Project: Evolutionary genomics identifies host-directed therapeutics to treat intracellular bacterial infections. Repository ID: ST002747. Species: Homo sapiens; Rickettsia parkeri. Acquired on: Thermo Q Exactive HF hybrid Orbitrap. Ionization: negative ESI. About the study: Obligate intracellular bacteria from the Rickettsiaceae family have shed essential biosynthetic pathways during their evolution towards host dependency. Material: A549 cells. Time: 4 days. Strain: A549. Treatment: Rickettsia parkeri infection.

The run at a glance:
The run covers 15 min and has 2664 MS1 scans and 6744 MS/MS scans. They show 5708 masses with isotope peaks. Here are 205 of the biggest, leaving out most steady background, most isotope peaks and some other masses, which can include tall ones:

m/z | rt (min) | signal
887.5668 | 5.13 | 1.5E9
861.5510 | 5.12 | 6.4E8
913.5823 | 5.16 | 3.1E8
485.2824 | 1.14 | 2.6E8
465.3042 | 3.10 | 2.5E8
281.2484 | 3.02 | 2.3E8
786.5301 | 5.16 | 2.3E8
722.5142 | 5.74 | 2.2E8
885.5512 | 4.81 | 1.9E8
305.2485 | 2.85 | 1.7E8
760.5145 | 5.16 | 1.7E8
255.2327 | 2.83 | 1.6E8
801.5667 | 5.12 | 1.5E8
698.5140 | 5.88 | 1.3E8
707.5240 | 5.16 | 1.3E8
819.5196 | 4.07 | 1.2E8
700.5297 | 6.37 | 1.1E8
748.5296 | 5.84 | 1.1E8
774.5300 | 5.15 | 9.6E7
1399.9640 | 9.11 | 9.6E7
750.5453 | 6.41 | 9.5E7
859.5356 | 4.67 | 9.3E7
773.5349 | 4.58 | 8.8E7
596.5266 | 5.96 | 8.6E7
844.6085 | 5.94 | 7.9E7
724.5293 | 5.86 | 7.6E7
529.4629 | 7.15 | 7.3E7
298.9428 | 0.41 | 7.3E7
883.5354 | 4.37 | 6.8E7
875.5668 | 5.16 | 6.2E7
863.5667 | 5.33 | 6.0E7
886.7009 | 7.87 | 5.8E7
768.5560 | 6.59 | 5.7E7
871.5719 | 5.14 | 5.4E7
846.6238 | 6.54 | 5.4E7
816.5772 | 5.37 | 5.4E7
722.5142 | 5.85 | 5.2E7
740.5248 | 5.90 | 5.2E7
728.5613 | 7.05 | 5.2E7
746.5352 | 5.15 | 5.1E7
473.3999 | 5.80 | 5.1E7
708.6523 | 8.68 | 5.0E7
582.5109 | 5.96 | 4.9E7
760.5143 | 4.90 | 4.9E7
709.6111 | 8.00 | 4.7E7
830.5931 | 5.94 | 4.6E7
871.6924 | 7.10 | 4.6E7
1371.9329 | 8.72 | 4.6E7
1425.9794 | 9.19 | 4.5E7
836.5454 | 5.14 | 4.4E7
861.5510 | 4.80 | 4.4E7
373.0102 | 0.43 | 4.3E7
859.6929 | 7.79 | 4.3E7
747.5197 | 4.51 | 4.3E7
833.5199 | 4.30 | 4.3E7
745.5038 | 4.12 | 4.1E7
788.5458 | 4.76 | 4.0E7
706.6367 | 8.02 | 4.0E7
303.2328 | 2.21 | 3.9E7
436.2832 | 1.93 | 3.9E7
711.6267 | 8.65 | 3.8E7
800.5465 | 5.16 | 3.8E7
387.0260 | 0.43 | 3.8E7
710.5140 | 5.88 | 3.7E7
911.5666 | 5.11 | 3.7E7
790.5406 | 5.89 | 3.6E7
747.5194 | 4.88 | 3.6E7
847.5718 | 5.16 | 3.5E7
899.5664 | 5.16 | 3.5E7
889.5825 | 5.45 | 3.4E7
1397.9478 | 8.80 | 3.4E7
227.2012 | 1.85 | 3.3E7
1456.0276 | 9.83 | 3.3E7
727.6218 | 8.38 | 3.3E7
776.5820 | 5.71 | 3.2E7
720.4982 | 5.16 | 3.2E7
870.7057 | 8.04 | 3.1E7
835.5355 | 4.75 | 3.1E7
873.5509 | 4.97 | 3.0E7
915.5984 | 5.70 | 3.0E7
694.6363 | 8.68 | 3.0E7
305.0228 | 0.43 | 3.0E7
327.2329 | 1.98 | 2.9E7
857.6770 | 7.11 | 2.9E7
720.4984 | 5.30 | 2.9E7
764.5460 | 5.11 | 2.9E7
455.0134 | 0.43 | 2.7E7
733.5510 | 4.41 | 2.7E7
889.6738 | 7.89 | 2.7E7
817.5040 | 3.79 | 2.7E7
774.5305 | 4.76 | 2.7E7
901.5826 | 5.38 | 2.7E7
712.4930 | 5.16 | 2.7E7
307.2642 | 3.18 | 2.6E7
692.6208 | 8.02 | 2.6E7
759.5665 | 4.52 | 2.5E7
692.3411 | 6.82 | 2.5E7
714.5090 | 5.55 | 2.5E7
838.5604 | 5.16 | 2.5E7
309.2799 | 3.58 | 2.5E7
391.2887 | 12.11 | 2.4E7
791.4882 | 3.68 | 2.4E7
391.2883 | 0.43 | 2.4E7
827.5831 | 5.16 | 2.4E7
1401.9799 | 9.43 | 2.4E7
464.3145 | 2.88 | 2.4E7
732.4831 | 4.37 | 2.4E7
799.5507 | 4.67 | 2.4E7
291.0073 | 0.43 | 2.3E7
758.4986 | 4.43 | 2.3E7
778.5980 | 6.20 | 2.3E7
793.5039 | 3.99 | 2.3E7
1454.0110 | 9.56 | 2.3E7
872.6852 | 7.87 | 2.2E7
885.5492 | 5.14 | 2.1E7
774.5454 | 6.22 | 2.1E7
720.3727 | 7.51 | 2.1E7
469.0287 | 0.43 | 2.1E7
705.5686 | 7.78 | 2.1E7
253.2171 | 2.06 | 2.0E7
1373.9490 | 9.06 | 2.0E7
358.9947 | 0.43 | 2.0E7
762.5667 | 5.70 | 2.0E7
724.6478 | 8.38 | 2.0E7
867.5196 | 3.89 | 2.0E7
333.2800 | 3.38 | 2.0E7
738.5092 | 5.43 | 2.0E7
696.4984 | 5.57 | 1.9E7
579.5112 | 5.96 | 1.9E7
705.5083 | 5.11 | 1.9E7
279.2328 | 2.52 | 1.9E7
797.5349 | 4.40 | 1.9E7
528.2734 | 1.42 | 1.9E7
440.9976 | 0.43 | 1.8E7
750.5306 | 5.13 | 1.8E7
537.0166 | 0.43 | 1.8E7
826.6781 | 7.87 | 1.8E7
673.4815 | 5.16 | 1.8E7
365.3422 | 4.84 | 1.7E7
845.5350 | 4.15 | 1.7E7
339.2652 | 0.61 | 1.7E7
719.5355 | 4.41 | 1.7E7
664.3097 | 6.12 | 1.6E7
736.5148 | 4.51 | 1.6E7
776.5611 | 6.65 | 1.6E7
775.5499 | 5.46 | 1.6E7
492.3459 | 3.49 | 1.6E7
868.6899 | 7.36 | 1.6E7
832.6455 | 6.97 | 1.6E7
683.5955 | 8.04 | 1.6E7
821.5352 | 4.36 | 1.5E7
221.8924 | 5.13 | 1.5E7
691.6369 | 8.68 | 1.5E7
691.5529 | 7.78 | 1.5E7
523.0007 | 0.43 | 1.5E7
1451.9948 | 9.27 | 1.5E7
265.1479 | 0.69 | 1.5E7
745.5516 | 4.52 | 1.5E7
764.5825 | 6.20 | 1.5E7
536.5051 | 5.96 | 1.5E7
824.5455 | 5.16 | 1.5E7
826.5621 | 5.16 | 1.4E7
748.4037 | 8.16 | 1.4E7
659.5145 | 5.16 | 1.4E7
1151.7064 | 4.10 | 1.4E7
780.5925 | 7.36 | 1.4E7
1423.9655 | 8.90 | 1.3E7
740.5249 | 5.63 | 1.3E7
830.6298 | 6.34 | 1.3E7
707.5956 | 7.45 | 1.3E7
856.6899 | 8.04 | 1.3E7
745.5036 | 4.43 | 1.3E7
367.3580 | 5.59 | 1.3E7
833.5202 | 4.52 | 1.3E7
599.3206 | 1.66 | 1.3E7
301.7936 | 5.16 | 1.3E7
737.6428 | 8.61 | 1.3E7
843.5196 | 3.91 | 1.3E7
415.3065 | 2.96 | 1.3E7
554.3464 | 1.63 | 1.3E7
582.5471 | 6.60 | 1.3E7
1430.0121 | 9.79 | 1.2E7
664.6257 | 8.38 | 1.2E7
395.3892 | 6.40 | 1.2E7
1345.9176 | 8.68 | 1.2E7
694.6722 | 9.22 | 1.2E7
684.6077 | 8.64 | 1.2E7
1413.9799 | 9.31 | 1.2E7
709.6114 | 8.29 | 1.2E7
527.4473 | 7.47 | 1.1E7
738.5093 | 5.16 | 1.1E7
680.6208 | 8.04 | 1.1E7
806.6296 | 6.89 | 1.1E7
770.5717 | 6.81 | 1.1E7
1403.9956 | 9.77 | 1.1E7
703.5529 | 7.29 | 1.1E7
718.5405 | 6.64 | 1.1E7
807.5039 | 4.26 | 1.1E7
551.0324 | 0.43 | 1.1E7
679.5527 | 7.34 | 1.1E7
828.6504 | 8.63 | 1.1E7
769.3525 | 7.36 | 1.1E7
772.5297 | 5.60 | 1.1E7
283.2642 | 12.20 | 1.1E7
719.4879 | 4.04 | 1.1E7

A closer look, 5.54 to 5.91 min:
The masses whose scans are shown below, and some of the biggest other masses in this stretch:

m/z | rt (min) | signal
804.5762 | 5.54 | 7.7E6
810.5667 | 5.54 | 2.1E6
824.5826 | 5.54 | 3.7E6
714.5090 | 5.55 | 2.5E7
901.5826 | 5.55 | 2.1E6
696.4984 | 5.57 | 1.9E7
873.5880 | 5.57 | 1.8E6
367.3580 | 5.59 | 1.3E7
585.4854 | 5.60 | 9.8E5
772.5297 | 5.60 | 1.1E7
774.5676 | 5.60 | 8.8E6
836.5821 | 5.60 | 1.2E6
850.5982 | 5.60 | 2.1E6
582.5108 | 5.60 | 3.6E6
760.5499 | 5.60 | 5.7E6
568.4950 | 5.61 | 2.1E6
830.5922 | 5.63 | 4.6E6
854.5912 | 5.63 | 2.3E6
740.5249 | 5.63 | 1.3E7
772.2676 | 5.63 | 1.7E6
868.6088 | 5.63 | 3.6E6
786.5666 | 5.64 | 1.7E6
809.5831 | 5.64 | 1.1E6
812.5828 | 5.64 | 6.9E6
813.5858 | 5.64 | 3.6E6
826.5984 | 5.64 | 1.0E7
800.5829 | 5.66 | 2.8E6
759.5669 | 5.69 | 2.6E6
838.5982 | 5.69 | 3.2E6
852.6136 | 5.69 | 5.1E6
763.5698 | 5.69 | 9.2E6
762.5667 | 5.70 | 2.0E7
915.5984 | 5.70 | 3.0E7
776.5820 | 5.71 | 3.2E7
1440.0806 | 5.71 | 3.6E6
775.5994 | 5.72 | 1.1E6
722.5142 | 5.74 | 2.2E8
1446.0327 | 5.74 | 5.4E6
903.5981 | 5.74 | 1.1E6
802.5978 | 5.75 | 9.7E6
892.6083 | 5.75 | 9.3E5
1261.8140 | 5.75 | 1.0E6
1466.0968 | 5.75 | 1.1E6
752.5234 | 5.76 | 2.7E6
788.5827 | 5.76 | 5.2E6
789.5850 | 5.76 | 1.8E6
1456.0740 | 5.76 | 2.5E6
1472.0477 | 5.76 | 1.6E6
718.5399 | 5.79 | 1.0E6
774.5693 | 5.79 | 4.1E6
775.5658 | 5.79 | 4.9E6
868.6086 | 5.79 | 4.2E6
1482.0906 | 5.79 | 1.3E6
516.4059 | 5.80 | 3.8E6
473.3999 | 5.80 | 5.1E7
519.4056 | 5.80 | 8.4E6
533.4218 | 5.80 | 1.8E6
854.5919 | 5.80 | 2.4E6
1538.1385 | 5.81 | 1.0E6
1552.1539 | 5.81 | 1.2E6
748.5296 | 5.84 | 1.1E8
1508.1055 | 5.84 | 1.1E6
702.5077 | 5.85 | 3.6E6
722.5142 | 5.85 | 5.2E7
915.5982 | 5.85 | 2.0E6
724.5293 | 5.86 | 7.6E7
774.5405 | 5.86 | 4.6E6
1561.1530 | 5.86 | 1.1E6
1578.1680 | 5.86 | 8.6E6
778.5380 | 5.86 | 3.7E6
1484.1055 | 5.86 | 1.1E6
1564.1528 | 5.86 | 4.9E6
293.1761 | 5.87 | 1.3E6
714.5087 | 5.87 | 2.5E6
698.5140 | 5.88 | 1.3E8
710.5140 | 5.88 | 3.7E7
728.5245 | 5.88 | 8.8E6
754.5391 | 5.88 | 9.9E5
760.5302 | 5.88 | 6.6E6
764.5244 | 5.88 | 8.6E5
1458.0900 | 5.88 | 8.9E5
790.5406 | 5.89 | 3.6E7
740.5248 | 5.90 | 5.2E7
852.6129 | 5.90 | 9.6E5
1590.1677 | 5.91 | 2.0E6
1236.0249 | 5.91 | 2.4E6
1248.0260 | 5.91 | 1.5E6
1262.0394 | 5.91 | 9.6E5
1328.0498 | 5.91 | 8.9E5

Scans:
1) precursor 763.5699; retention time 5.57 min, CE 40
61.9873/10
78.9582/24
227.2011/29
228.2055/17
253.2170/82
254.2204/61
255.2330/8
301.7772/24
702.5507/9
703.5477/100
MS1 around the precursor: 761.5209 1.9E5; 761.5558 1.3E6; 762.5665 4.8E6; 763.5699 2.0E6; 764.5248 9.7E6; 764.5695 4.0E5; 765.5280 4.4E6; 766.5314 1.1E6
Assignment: Ion formula C41H81NO9P-; adduct and structure open. What was isolated is the M+1 isotope of that ion.

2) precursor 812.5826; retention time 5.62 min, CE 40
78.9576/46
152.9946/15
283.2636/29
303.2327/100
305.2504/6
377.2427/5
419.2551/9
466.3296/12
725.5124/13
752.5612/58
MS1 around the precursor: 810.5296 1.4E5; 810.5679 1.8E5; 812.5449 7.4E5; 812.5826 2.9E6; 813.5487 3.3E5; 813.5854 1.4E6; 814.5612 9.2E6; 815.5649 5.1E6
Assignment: Ion C45H83NO9P-, likely [M+HCOO]- of C44H82NO7P; structure open. Likely class: Glycerophospholipids.
Fragment ions:
283.2636 = C18H35O2-
303.2327 = C20H31O2-
419.2551 = C21H40O6P-
466.3296 = C23H49NO6P-
725.5124 = C41H74O8P- loss of C4H9NO
752.5612 = C43H79NO7P- loss of C2H4O2

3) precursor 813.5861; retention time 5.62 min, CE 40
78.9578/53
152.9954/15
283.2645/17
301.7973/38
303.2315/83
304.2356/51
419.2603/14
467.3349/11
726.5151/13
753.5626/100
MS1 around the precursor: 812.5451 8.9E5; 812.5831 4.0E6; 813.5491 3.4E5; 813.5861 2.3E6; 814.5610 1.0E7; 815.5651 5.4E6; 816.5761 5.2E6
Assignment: Ion formula C45H83NO9P-; adduct and structure open. What was isolated is the M+1 isotope of that ion.

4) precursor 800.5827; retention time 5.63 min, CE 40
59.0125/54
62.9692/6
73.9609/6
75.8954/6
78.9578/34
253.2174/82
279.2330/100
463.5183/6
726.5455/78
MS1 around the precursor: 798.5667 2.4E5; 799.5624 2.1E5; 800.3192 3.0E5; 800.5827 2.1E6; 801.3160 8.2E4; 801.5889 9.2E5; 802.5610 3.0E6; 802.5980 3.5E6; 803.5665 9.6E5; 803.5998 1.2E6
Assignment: Ion C44H83NO9P-, likely [M+CH3COO]- of C42H80NO7P; structure open. Likely class: Glycerophospholipids.
Fragment ions:
253.2174 = C16H29O2-
279.2330 = C18H31O2-
726.5455 = C41H77NO7P- loss of C3H6O2

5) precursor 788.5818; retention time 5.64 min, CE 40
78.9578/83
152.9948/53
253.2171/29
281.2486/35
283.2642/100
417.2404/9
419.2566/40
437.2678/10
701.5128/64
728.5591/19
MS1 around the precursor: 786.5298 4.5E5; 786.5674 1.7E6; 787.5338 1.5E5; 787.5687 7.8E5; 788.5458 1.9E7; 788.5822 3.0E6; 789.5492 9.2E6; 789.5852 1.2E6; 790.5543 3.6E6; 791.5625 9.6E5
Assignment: Tentative composition C43H83NO9P-. Likely class: Glycerophospholipids. The spectrum may be mixed.
Fragment ions:
152.9948 = C3H6O5P-
253.2171 = C16H29O2-
281.2486 = C18H33O2-
283.2642 = C18H35O2-
417.2404 = C21H38O6P-
419.2566 = C21H40O6P-
437.2678 = C21H42O7P-
701.5128 = C39H74O8P- loss of C4H9NO
728.5591 = C41H79NO7P- loss of C2H4O2

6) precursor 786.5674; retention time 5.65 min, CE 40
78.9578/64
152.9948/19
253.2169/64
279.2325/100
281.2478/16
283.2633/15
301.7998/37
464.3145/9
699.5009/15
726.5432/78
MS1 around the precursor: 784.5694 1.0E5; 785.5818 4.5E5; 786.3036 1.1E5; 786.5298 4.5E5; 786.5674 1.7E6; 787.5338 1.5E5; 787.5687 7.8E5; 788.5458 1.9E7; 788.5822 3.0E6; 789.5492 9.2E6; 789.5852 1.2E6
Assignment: Elutes with scan 4, and the two masses fit one molecule, C42H80NO7P, as [M+CH3COO]- there and [M+HCOO]- here. The ion is then C43H81NO9P-.
Fragment ions:
152.9948 = C3H6O5P-
253.2169 = C16H29O2-
279.2325 = C18H31O2-
281.2478 = C18H33O2-
283.2633 = C18H35O2-
464.3145 = C23H47NO6P-
699.5009 = C42H70NO5P-•
726.5432 = C41H77NO7P- loss of C2H4O2

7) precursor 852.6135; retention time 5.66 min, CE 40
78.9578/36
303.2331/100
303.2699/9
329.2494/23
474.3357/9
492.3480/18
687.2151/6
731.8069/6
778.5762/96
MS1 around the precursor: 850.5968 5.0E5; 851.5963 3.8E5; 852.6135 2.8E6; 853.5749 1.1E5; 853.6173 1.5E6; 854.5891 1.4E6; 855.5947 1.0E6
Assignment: Ion C48H87NO9P-, likely [M+CH3COO]- of C46H84NO7P; structure open. Likely class: Glycerophospholipids.
Fragment ions:
303.2331 = C20H31O2-
303.2699 = C21H35O-
474.3357 = C25H49NO5P-
778.5762 = C45H81NO7P- loss of C3H6O2

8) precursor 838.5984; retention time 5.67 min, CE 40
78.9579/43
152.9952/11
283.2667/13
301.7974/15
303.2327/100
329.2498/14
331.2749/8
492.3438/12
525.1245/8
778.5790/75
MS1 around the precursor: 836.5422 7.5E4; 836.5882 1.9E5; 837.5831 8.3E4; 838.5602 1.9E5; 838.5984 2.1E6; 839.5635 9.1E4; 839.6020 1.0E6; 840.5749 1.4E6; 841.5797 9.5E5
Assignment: Appears at about the same time as scan 7, and together they fit one molecule, C46H84NO7P, as [M+CH3COO]- there and [M+HCOO]- here. Likely the lipid PC O-38:5 (C46H84NO7P, [M+HCOO]-).

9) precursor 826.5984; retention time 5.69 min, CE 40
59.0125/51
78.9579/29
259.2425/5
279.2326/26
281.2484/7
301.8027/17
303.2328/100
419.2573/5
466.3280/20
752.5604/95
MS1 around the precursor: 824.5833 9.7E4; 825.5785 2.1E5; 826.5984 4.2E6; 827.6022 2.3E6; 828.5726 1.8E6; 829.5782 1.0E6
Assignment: Comes out with scan 2, and together they fit one molecule, C44H82NO7P, as [M+HCOO]- there and [M+CH3COO]- here. That would make the ion C46H85NO9P-.
Fragment ions:
259.2425 = C19H31-
279.2326 = C18H31O2-
281.2484 = C18H33O2-
303.2328 = C20H31O2-
466.3280 = C27H46O6-•
752.5604 = C43H79NO7P- loss of C3H6O2

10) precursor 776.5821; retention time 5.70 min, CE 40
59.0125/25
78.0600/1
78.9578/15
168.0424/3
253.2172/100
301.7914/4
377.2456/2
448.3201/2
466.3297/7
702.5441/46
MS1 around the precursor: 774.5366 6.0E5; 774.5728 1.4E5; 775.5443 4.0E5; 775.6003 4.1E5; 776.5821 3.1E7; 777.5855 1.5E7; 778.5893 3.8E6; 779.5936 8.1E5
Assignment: Ion C42H83NO9P-, likely [M+CH3COO]- of C40H80NO7P; structure open. Likely class: Glycerophospholipids.
Fragment ions:
253.2172 = C16H29O2-
466.3297 = C23H49NO6P-
702.5441 = C39H77NO7P- loss of C3H6O2

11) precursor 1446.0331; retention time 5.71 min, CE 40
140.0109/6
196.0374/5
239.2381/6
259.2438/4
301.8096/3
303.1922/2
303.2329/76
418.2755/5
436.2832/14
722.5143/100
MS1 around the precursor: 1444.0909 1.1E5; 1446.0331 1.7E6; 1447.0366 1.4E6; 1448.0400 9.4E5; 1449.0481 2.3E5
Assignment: Ion formula C82H147N2O14P2-; adduct and structure open. Another ion of the same compound would help confirm this. Much of the strong signal is not assigned to this ion.

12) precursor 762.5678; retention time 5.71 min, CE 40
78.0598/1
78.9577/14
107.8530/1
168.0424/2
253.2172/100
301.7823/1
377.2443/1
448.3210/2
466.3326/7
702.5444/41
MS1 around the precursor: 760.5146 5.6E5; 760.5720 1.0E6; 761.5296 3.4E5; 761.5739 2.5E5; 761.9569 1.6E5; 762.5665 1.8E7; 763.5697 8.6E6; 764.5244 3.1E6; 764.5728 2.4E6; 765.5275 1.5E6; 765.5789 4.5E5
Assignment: Appears at about the same time as scan 10, and the two masses fit one molecule, C40H80NO7P, as [M+CH3COO]- there and [M+HCOO]- here. Tentatively the lipid PC O-32:1 (C40H80NO7P, [M+HCOO]-).
Fragment ions:
253.2172 = C16H29O2-
702.5444 = C39H77NO7P- loss of C2H4O2

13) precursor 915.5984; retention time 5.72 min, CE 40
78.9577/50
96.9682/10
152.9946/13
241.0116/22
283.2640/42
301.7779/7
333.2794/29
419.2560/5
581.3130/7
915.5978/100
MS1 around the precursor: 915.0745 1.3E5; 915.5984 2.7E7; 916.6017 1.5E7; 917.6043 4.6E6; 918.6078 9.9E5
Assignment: PI 18:0_22:3, C49H89O13P, [M-H]-; phosphatidylinositol by its class-specific fragments. Chain lengths come from the fragments; sn-positions and double-bond positions are open.
Fragment ions:
241.0116 = C6H10O8P-
283.2640 = C18H35O2-
333.2794 = C22H37O2-
419.2560 = C21H40O6P-
915.5978 = precursor

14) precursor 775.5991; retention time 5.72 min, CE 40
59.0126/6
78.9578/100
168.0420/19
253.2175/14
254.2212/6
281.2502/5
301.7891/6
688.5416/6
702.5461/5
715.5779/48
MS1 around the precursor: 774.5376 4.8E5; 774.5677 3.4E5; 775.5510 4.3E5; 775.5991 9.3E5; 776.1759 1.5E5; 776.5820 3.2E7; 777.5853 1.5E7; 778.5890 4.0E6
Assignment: Fragments are those of a sphingomyelin. Mass fits SM 36:1;O2, C41H83N2O6P, as [M+HCOO]-.
Fragment ions:
168.0420 = C4H11NO4P-
253.2175 = C16H29O2-

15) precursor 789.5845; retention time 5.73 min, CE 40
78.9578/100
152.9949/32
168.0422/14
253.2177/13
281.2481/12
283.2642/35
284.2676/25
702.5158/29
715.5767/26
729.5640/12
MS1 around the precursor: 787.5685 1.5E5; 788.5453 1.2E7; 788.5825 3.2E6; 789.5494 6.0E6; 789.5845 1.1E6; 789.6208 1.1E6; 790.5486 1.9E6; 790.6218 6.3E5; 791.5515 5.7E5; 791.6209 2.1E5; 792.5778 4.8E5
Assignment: Tentative composition C43H83NO9P-. What was isolated is the M+1 isotope of that ion. The spectrum may be mixed.

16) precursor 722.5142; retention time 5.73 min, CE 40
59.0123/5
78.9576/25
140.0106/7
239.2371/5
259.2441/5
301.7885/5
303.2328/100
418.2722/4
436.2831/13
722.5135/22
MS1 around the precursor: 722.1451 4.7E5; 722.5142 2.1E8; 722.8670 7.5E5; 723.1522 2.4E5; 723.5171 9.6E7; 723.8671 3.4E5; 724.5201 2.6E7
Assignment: Ion formula C41H73NO7P-; adduct and structure open. Likely class: Glycerophospholipids.
Fragment ions:
239.2371 = C16H31O-
303.2328 = C20H31O2-
436.2831 = C21H43NO6P-
722.5135 = precursor

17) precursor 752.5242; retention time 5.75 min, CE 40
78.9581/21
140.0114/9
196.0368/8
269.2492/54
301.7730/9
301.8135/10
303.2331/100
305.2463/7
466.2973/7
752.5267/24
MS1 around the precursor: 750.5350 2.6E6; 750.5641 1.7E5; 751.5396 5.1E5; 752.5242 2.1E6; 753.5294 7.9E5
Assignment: phosphatidylethanolamine; PE 17:0_20:4; C42H76NO8P; [M-H]-.
Fragment ions:
78.9581 = O3P-
140.0114 = C2H7NO4P-
196.0368 = C5H11NO5P-
269.2492 = C17H33O2-
303.2331 = C20H31O2-
752.5267 = precursor

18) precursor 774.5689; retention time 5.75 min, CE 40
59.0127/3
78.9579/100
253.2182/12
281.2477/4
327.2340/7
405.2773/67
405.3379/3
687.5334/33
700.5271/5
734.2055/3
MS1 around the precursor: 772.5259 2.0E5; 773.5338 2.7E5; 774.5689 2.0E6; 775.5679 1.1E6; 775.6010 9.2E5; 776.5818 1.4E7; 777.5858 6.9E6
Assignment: Ion formula C42H81NO9P-; adduct and structure open. A better scan would help confirm this.

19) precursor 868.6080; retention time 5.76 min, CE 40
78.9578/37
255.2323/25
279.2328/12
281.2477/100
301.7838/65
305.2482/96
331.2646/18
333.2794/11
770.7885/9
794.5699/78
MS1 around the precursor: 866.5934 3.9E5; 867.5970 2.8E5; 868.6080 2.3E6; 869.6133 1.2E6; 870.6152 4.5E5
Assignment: Level 3: PC 18:1_20:3 | C46H84NO8P | [M+CH3COO]-.
Fragment ions:
255.2323 = C16H31O2-
279.2328 = C18H31O2-
281.2477 = C18H33O2-
305.2482 = C20H33O2-
331.2646 = C22H35O2-
333.2794 = C22H37O2-
794.5699 = C45H81NO8P- loss of C3H6O2

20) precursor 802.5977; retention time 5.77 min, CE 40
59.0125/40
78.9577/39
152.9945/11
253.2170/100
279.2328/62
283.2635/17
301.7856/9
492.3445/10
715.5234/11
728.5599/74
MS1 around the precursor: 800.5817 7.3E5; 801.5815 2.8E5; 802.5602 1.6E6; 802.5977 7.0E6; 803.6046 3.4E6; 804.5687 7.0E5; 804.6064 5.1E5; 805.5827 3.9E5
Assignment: Likely the lipid PC O-34:2 (C42H82NO7P, [M+CH3COO]-).
Fragment ions:
253.2170 = C16H29O2-
279.2328 = C18H31O2-
283.2635 = C18H35O2-
492.3445 = C25H51NO6P-
728.5599 = C41H79NO7P- loss of C3H6O2

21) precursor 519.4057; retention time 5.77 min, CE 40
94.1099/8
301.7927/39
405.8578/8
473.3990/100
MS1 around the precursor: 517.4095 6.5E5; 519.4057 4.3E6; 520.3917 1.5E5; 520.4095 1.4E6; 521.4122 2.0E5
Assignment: Ion formula C32H55O5-; adduct and structure open.
Fragment ions:
473.3990 = C31H53O3- loss of CH2O2

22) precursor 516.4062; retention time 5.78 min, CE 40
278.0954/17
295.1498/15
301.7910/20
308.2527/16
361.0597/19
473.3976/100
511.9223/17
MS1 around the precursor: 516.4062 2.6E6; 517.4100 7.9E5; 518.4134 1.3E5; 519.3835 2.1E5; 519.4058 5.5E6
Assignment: Tentative composition C32H54NO4-. A better scan would help confirm this.

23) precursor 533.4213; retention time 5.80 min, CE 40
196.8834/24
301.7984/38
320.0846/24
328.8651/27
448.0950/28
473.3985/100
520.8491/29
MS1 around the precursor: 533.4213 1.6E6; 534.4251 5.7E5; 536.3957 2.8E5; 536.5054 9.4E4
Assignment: Comes out with scan 21, and together they fit one molecule, C31H54O3, as [M+HCOO]- there and [M+CH3COO]- here. The ion is then C33H57O5-.

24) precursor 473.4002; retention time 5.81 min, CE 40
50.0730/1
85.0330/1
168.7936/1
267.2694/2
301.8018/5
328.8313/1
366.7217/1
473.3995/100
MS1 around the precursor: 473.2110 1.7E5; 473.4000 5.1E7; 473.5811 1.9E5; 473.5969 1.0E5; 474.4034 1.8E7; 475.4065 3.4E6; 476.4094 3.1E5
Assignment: Comes out with scan 21, and the two masses fit one molecule, C31H54O3, as [M+HCOO]- there and [M-H]- here. That would make the ion C31H53O3-.

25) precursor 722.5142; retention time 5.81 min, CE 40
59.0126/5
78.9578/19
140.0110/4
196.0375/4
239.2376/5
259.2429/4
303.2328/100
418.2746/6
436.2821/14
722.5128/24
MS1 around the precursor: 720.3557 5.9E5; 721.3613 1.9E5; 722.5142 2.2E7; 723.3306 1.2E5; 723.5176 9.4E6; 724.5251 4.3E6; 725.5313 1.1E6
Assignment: Ion formula C41H73NO7P-; adduct and structure open. Likely class: Glycerophospholipids.
Fragment ions:
140.0110 = C2H7NO4P-
196.0375 = C5H11NO5P-
239.2376 = C16H31O-
303.2328 = C20H31O2-
436.2821 = C21H43NO6P-
722.5128 = precursor

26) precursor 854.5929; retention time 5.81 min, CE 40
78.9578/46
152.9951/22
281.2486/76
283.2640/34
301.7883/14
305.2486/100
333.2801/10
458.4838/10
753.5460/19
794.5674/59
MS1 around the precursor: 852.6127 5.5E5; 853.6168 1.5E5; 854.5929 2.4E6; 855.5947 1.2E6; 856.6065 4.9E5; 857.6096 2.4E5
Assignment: Appears at about the same time as scan 19, and together they fit one molecule, C46H84NO8P, as [M+CH3COO]- there and [M+HCOO]- here. Lipid: PC 18:1_20:3 (C46H84NO8P, [M+HCOO]-).
Fragment ions:
152.9951 = C3H6O5P-
281.2486 = C18H33O2-
283.2640 = C18H35O2-
305.2486 = C20H33O2-
333.2801 = C22H37O2-
753.5460 = C46H76NO5P-•
794.5674 = C45H81NO8P- loss of C2H4O2

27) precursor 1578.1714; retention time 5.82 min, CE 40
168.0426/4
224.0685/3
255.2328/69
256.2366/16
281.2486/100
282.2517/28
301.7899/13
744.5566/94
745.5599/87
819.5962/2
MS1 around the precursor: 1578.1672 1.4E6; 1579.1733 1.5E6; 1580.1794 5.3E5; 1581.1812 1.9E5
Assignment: Tentative composition C86H167N2O18P2-. Another ion of the same compound would help confirm this. Much of the strong signal is not assigned to this ion.

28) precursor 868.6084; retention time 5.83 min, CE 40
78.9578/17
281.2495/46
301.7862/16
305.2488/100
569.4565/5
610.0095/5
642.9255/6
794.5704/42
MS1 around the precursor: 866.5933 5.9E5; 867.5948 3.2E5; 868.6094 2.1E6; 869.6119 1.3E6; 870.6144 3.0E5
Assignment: Lipid: PC 18:1_20:3 (C46H84NO8P, [M+CH3COO]-).
Fragment ions:
305.2488 = C20H33O2-
569.4565 = C37H61O4-
794.5704 = C45H81NO8P- loss of C3H6O2

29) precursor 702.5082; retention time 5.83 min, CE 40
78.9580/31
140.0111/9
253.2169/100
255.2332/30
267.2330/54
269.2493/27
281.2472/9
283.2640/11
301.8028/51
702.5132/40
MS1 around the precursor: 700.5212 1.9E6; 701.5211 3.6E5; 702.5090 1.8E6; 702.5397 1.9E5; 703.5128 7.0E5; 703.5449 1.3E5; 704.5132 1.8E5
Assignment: PE 33:1, C38H74NO8P, [M-H]-; phosphatidylethanolamine by its class-specific fragments. Sum composition; the individual chains are not resolved.
Fragment ions:
78.9580 = O3P-
140.0111 = C2H7NO4P-
253.2169 = C16H29O2-
255.2332 = C16H31O2-
267.2330 = C17H31O2-
283.2640 = C18H35O2-
702.5132 = precursor

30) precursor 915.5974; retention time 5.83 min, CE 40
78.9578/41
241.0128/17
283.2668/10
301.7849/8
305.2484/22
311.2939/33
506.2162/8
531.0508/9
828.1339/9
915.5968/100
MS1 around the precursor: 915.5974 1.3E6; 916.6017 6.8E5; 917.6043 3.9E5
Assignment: The fragments point to phosphatidylinositol: PI 20:0_20:3, C49H89O13P, [M-H]-.
Fragment ions:
305.2484 = C20H33O2-
915.5968 = precursor

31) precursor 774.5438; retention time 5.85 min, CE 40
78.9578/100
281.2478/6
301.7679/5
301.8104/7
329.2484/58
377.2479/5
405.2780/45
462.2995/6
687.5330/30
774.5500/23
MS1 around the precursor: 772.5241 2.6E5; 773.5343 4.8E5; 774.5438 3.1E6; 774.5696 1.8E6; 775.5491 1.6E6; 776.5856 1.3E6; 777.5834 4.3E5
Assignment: Ion formula C45H77NO7P-; adduct and structure open. A better scan would help confirm this.

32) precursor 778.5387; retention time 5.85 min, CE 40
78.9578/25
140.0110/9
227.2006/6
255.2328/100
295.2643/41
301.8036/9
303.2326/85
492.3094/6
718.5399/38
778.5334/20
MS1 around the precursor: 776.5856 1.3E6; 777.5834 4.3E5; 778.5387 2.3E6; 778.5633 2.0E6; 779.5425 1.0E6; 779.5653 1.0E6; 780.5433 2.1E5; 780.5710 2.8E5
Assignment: PE 19:1_20:4, C44H78NO8P, [M-H]-; phosphatidylethanolamine by its class-specific fragments.
Fragment ions:
140.0110 = C2H7NO4P-
227.2006 = C14H27O2-
255.2328 = C16H31O2-
295.2643 = C19H35O2-
303.2326 = C20H31O2-
492.3094 = C24H47NO7P-
778.5334 = precursor

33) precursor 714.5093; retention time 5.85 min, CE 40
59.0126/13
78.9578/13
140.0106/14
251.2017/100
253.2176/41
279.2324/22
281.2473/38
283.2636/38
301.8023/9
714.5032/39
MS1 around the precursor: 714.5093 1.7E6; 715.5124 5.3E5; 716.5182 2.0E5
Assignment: [M-H]- of PE 34:2, C39H74NO8P (rule-based lipid annotation).
Fragment ions:
140.0106 = C6H4O4-•
251.2017 = C16H27O2-
253.2176 = C16H29O2-
279.2324 = C18H31O2-
281.2473 = C18H33O2-
283.2636 = C18H35O2-
714.5032 = precursor

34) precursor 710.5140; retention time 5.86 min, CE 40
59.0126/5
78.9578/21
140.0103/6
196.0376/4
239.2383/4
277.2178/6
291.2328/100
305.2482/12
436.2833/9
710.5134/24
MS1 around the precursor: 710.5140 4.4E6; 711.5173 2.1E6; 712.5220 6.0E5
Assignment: Tentative composition C40H73NO7P-.
Fragment ions:
196.0376 = C5H11NO5P-
277.2178 = C18H29O2-
291.2328 = C19H31O2-
305.2482 = C20H33O2-
436.2833 = C21H43NO6P-
710.5134 = precursor

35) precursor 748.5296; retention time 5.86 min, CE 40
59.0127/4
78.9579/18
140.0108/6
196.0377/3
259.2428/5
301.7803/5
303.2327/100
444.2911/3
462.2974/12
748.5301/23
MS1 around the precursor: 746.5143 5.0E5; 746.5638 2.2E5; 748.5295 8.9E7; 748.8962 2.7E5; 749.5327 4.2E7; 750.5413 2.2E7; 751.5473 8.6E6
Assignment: Ion C43H75NO7P-, likely [M-H]- of C43H76NO7P; structure open. Likely class: Glycerophospholipids.
Fragment ions:
140.0108 = C2H7NO4P-
259.2428 = C19H31-
303.2327 = C20H31O2-
462.2974 = C23H45NO6P-
748.5301 = precursor

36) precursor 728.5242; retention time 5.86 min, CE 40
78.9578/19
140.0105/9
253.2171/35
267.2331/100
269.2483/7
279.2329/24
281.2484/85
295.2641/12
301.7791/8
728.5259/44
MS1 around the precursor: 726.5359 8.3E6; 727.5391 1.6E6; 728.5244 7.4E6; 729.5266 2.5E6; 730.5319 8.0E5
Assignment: PE 17:1_18:1, C40H76NO8P, [M-H]-; phosphatidylethanolamine by its class-specific fragments.
Fragment ions:
253.2171 = C16H29O2-
267.2331 = C17H31O2-
269.2483 = C17H33O2-
279.2329 = C18H31O2-
281.2484 = C18H33O2-
295.2641 = C19H35O2-
728.5259 = precursor

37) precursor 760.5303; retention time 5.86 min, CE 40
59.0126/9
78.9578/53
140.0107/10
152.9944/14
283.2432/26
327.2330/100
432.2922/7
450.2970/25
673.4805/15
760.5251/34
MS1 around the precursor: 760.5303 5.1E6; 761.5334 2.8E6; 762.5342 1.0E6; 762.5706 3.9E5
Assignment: Ion C44H75NO7P-, likely [M-H]- of C44H76NO7P; structure open. Likely class: Glycerophospholipids.
Fragment ions:
140.0107 = C2H7NO4P-
283.2432 = C21H31-
327.2330 = C22H31O2-
450.2970 = C22H45NO6P-
760.5251 = precursor

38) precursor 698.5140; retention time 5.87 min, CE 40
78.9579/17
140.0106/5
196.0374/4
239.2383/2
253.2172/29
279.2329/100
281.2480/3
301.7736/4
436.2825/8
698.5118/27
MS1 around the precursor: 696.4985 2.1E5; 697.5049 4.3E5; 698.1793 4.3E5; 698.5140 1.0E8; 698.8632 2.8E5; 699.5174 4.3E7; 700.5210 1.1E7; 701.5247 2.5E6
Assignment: Ion formula C39H73NO7P-; adduct and structure open. Likely class: Glycerophospholipids.
Fragment ions:
253.2172 = C16H29O2-
279.2329 = C18H31O2-
436.2825 = C21H43NO6P-
698.5118 = precursor

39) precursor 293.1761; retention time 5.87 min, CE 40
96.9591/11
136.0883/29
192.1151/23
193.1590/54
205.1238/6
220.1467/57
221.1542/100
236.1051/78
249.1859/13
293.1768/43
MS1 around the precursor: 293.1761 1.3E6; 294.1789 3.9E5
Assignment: The ion is best explained as C17H25O4-.
Fragment ions:
136.0883 = C9H12O-•
192.1151 = C12H16O2-•
193.1590 = C13H21O-
205.1238 = C13H17O2- loss of C4H8O2
220.1467 = C14H20O2-•
221.1542 = C14H21O2- loss of C3H4O2
236.1051 = C13H16O4-•
249.1859 = C16H25O2- loss of CO2
293.1768 = precursor

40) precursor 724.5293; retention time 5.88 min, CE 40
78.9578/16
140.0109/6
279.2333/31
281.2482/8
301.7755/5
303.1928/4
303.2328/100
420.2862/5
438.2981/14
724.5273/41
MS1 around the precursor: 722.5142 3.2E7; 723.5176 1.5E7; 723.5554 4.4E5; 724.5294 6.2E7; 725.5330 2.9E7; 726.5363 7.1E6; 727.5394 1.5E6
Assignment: Ion C41H75NO7P-, likely [M-H]- of C41H76NO7P; structure open. Likely class: Glycerophospholipids.
Fragment ions:
140.0109 = C2H7NO4P-
279.2333 = C18H31O2-
281.2482 = C18H33O2-
303.2328 = C20H31O2-
438.2981 = C21H45NO6P-
724.5273 = precursor

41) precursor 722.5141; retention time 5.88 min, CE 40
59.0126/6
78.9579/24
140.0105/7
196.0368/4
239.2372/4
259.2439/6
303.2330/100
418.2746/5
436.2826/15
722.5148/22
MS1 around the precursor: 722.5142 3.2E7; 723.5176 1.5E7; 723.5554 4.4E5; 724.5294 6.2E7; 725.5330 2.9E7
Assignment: Ion C41H73NO7P-, likely [M-H]- of C41H74NO7P; structure open. Likely class: Glycerophospholipids.
Fragment ions:
303.2330 = C20H31O2-
436.2826 = C21H43NO6P-
722.5148 = precursor

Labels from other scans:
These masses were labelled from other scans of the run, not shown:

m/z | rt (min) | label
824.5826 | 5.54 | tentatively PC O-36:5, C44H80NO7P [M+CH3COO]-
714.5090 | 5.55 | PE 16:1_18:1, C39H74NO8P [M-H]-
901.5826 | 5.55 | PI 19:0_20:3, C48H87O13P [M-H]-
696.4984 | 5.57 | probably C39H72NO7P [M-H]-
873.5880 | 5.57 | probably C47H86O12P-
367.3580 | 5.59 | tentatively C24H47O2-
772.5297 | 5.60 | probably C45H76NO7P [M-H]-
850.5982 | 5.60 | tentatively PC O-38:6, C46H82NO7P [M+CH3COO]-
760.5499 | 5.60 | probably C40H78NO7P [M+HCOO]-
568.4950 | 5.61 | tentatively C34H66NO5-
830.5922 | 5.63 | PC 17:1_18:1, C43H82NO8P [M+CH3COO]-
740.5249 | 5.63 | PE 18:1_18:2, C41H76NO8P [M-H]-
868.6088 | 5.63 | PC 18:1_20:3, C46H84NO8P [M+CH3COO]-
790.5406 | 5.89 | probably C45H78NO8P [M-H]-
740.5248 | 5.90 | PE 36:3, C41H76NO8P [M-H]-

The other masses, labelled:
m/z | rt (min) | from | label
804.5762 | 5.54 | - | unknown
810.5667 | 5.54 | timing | probably [M+HCOO]- of the molecule that gives 824.5826 (tentatively PC O-36:5)
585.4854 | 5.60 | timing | probably [M+NO3]- of the molecule that gives 568.4950 (tentatively C33H65NO3)
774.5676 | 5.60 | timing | probably [M+CH3COO]- of the molecule that gives 760.5499 (C40H78NO7P)
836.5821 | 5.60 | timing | probably [M+HCOO]- of the molecule that gives 850.5982 (tentatively PC O-38:6)
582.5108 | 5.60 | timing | probably [M+CH3COO]- of the molecule that gives 568.4950 (tentatively C33H65NO3)
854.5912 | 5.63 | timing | probably [M+HCOO]- of the molecule that gives 868.6088 (PC 18:1_20:3)
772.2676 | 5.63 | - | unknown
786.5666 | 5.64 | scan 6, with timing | probably [M+HCOO]- of the molecule that gives 800.5829 (C42H80NO7P)
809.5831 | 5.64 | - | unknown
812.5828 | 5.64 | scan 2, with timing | probably [M+HCOO]- of the molecule that gives 826.5984 (C44H82NO7P)
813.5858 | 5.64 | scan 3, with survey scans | probably an isotope peak of 812.5828
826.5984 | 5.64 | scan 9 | probably C44H82NO7P [M+CH3COO]-
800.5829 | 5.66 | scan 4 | probably C42H80NO7P [M+CH3COO]-
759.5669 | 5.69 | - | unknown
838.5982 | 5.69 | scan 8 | likely PC O-38:5, C46H84NO7P [M+HCOO]-
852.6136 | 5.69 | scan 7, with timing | probably [M+CH3COO]- of the molecule that gives 838.5982 (likely PC O-38:5)
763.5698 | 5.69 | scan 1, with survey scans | probably an isotope peak of 762.5667
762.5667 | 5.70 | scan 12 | tentatively PC O-32:1, C40H80NO7P [M+HCOO]-
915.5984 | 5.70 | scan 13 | PI 18:0_22:3, C49H89O13P [M-H]-
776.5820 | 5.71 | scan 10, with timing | probably [M+CH3COO]- of the molecule that gives 762.5667 (tentatively PC O-32:1)
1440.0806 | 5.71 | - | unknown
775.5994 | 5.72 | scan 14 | SM 36:1;O2, C41H83N2O6P [M+HCOO]-
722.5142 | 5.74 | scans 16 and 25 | C41H73NO7P-
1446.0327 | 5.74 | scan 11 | probably C82H147N2O14P2- (the spectrum may be mixed)
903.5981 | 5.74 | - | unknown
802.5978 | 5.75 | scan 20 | likely PC O-34:2, C42H82NO7P [M+CH3COO]-
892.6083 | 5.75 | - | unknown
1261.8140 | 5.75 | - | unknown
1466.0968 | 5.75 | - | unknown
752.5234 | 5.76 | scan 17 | PE 17:0_20:4, C42H76NO8P [M-H]-
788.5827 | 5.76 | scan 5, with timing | probably [M+HCOO]- of the molecule that gives 802.5978 (likely PC O-34:2)
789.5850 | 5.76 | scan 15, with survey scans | probably an isotope peak of 788.5827
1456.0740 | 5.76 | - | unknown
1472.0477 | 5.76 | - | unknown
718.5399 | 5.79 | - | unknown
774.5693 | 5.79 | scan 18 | probably C42H81NO9P-
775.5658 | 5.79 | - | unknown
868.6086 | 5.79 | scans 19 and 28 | PC 18:1_20:3, C46H84NO8P [M+CH3COO]-
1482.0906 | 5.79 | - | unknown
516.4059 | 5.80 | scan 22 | tentatively C32H54NO4-
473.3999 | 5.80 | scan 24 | probably C31H53O3-, which with 519.4056 and 533.4218 fits [M-H]- of C31H54O3
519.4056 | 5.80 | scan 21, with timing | probably [M+HCOO]- of the molecule that gives 473.3999 (C31H54O3)
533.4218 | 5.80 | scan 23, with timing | probably [M+CH3COO]- of the molecule that gives 473.3999 (C31H54O3)
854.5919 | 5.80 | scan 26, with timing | probably [M+HCOO]- of the molecule that gives 868.6086 (PC 18:1_20:3)
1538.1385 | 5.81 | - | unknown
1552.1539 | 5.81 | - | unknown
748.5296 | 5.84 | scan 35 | probably C43H76NO7P [M-H]-
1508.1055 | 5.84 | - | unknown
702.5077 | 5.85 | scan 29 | PE 33:1, C38H74NO8P [M-H]-
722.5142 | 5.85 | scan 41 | probably C41H74NO7P [M-H]-
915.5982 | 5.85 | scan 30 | PI 20:0_20:3, C49H89O13P [M-H]-
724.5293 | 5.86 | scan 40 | probably C41H76NO7P [M-H]-
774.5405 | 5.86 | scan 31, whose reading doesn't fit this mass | unknown
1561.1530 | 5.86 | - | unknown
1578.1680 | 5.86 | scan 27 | tentatively C86H167N2O18P2- (the spectrum may be mixed)
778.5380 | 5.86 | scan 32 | PE 19:1_20:4, C44H78NO8P [M-H]-
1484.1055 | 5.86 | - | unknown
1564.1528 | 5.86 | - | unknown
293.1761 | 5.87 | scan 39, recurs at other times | C17H25O4- (perhaps background, or a peak's tail)
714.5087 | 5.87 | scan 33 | PE 34:2, C39H74NO8P [M-H]-
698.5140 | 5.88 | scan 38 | C39H73NO7P-
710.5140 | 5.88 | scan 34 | tentatively C40H73NO7P-
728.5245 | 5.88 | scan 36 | PE 17:1_18:1, C40H76NO8P [M-H]-
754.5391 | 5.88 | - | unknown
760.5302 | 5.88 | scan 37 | probably C44H76NO7P [M-H]-
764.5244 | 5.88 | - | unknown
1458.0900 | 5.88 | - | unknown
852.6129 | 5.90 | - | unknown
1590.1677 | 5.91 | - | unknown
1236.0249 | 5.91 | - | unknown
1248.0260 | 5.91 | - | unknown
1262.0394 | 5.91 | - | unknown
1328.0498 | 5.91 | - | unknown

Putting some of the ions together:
- At 5.54 min, 2 masses probably come from one molecule, tentatively PC O-36:5 (C44H80NO7P): 824.5826 [M+CH3COO]- and 810.5667 [M+HCOO]-.
- At 5.60 min, 2 masses probably come from one molecule, tentatively PC O-38:6 (C46H82NO7P): 850.5982 [M+CH3COO]- and 836.5821 [M+HCOO]-.
- At 5.60 min, 2 masses probably come from one molecule, C40H78NO7P: 760.5499 [M+HCOO]- and 774.5676 [M+CH3COO]-.
- At 5.61 min, 3 masses probably come from one molecule, C33H65NO3: 568.4950 [M+HCOO]-, 582.5108 [M+CH3COO]- and 585.4854 [M+NO3]-.
- At 5.63 min, 2 masses probably come from one molecule, PC 18:1_20:3 (C46H84NO8P): 868.6088 [M+CH3COO]- and 854.5912 [M+HCOO]-.
- At 5.64 min, 2 masses probably come from one molecule, C44H82NO7P: 826.5984 [M+CH3COO]- and 812.5828 [M+HCOO]-.
- At 5.66 min, 2 masses probably come from one molecule, C42H80NO7P: 800.5829 [M+CH3COO]- and 786.5666 [M+HCOO]-.
- At 5.69 min, 2 masses probably come from one molecule, likely PC O-38:5 (C46H84NO7P): 838.5982 [M+HCOO]- and 852.6136 [M+CH3COO]-.
- At 5.70 min, 2 masses probably come from one molecule, tentatively PC O-32:1 (C40H80NO7P): 762.5667 [M+HCOO]- and 776.5820 [M+CH3COO]-.
- At 5.75 min, 2 masses probably come from one molecule, likely PC O-34:2 (C42H82NO7P): 802.5978 [M+CH3COO]- and 788.5827 [M+HCOO]-.
- At 5.79 min, 2 masses probably come from one molecule, PC 18:1_20:3 (C46H84NO8P): 868.6086 [M+CH3COO]- and 854.5919 [M+HCOO]-.
- At 5.80 min, 3 masses probably come from one molecule, C31H54O3: 473.3999 [M-H]-, 519.4056 [M+HCOO]- and 533.4218 [M+CH3COO]-.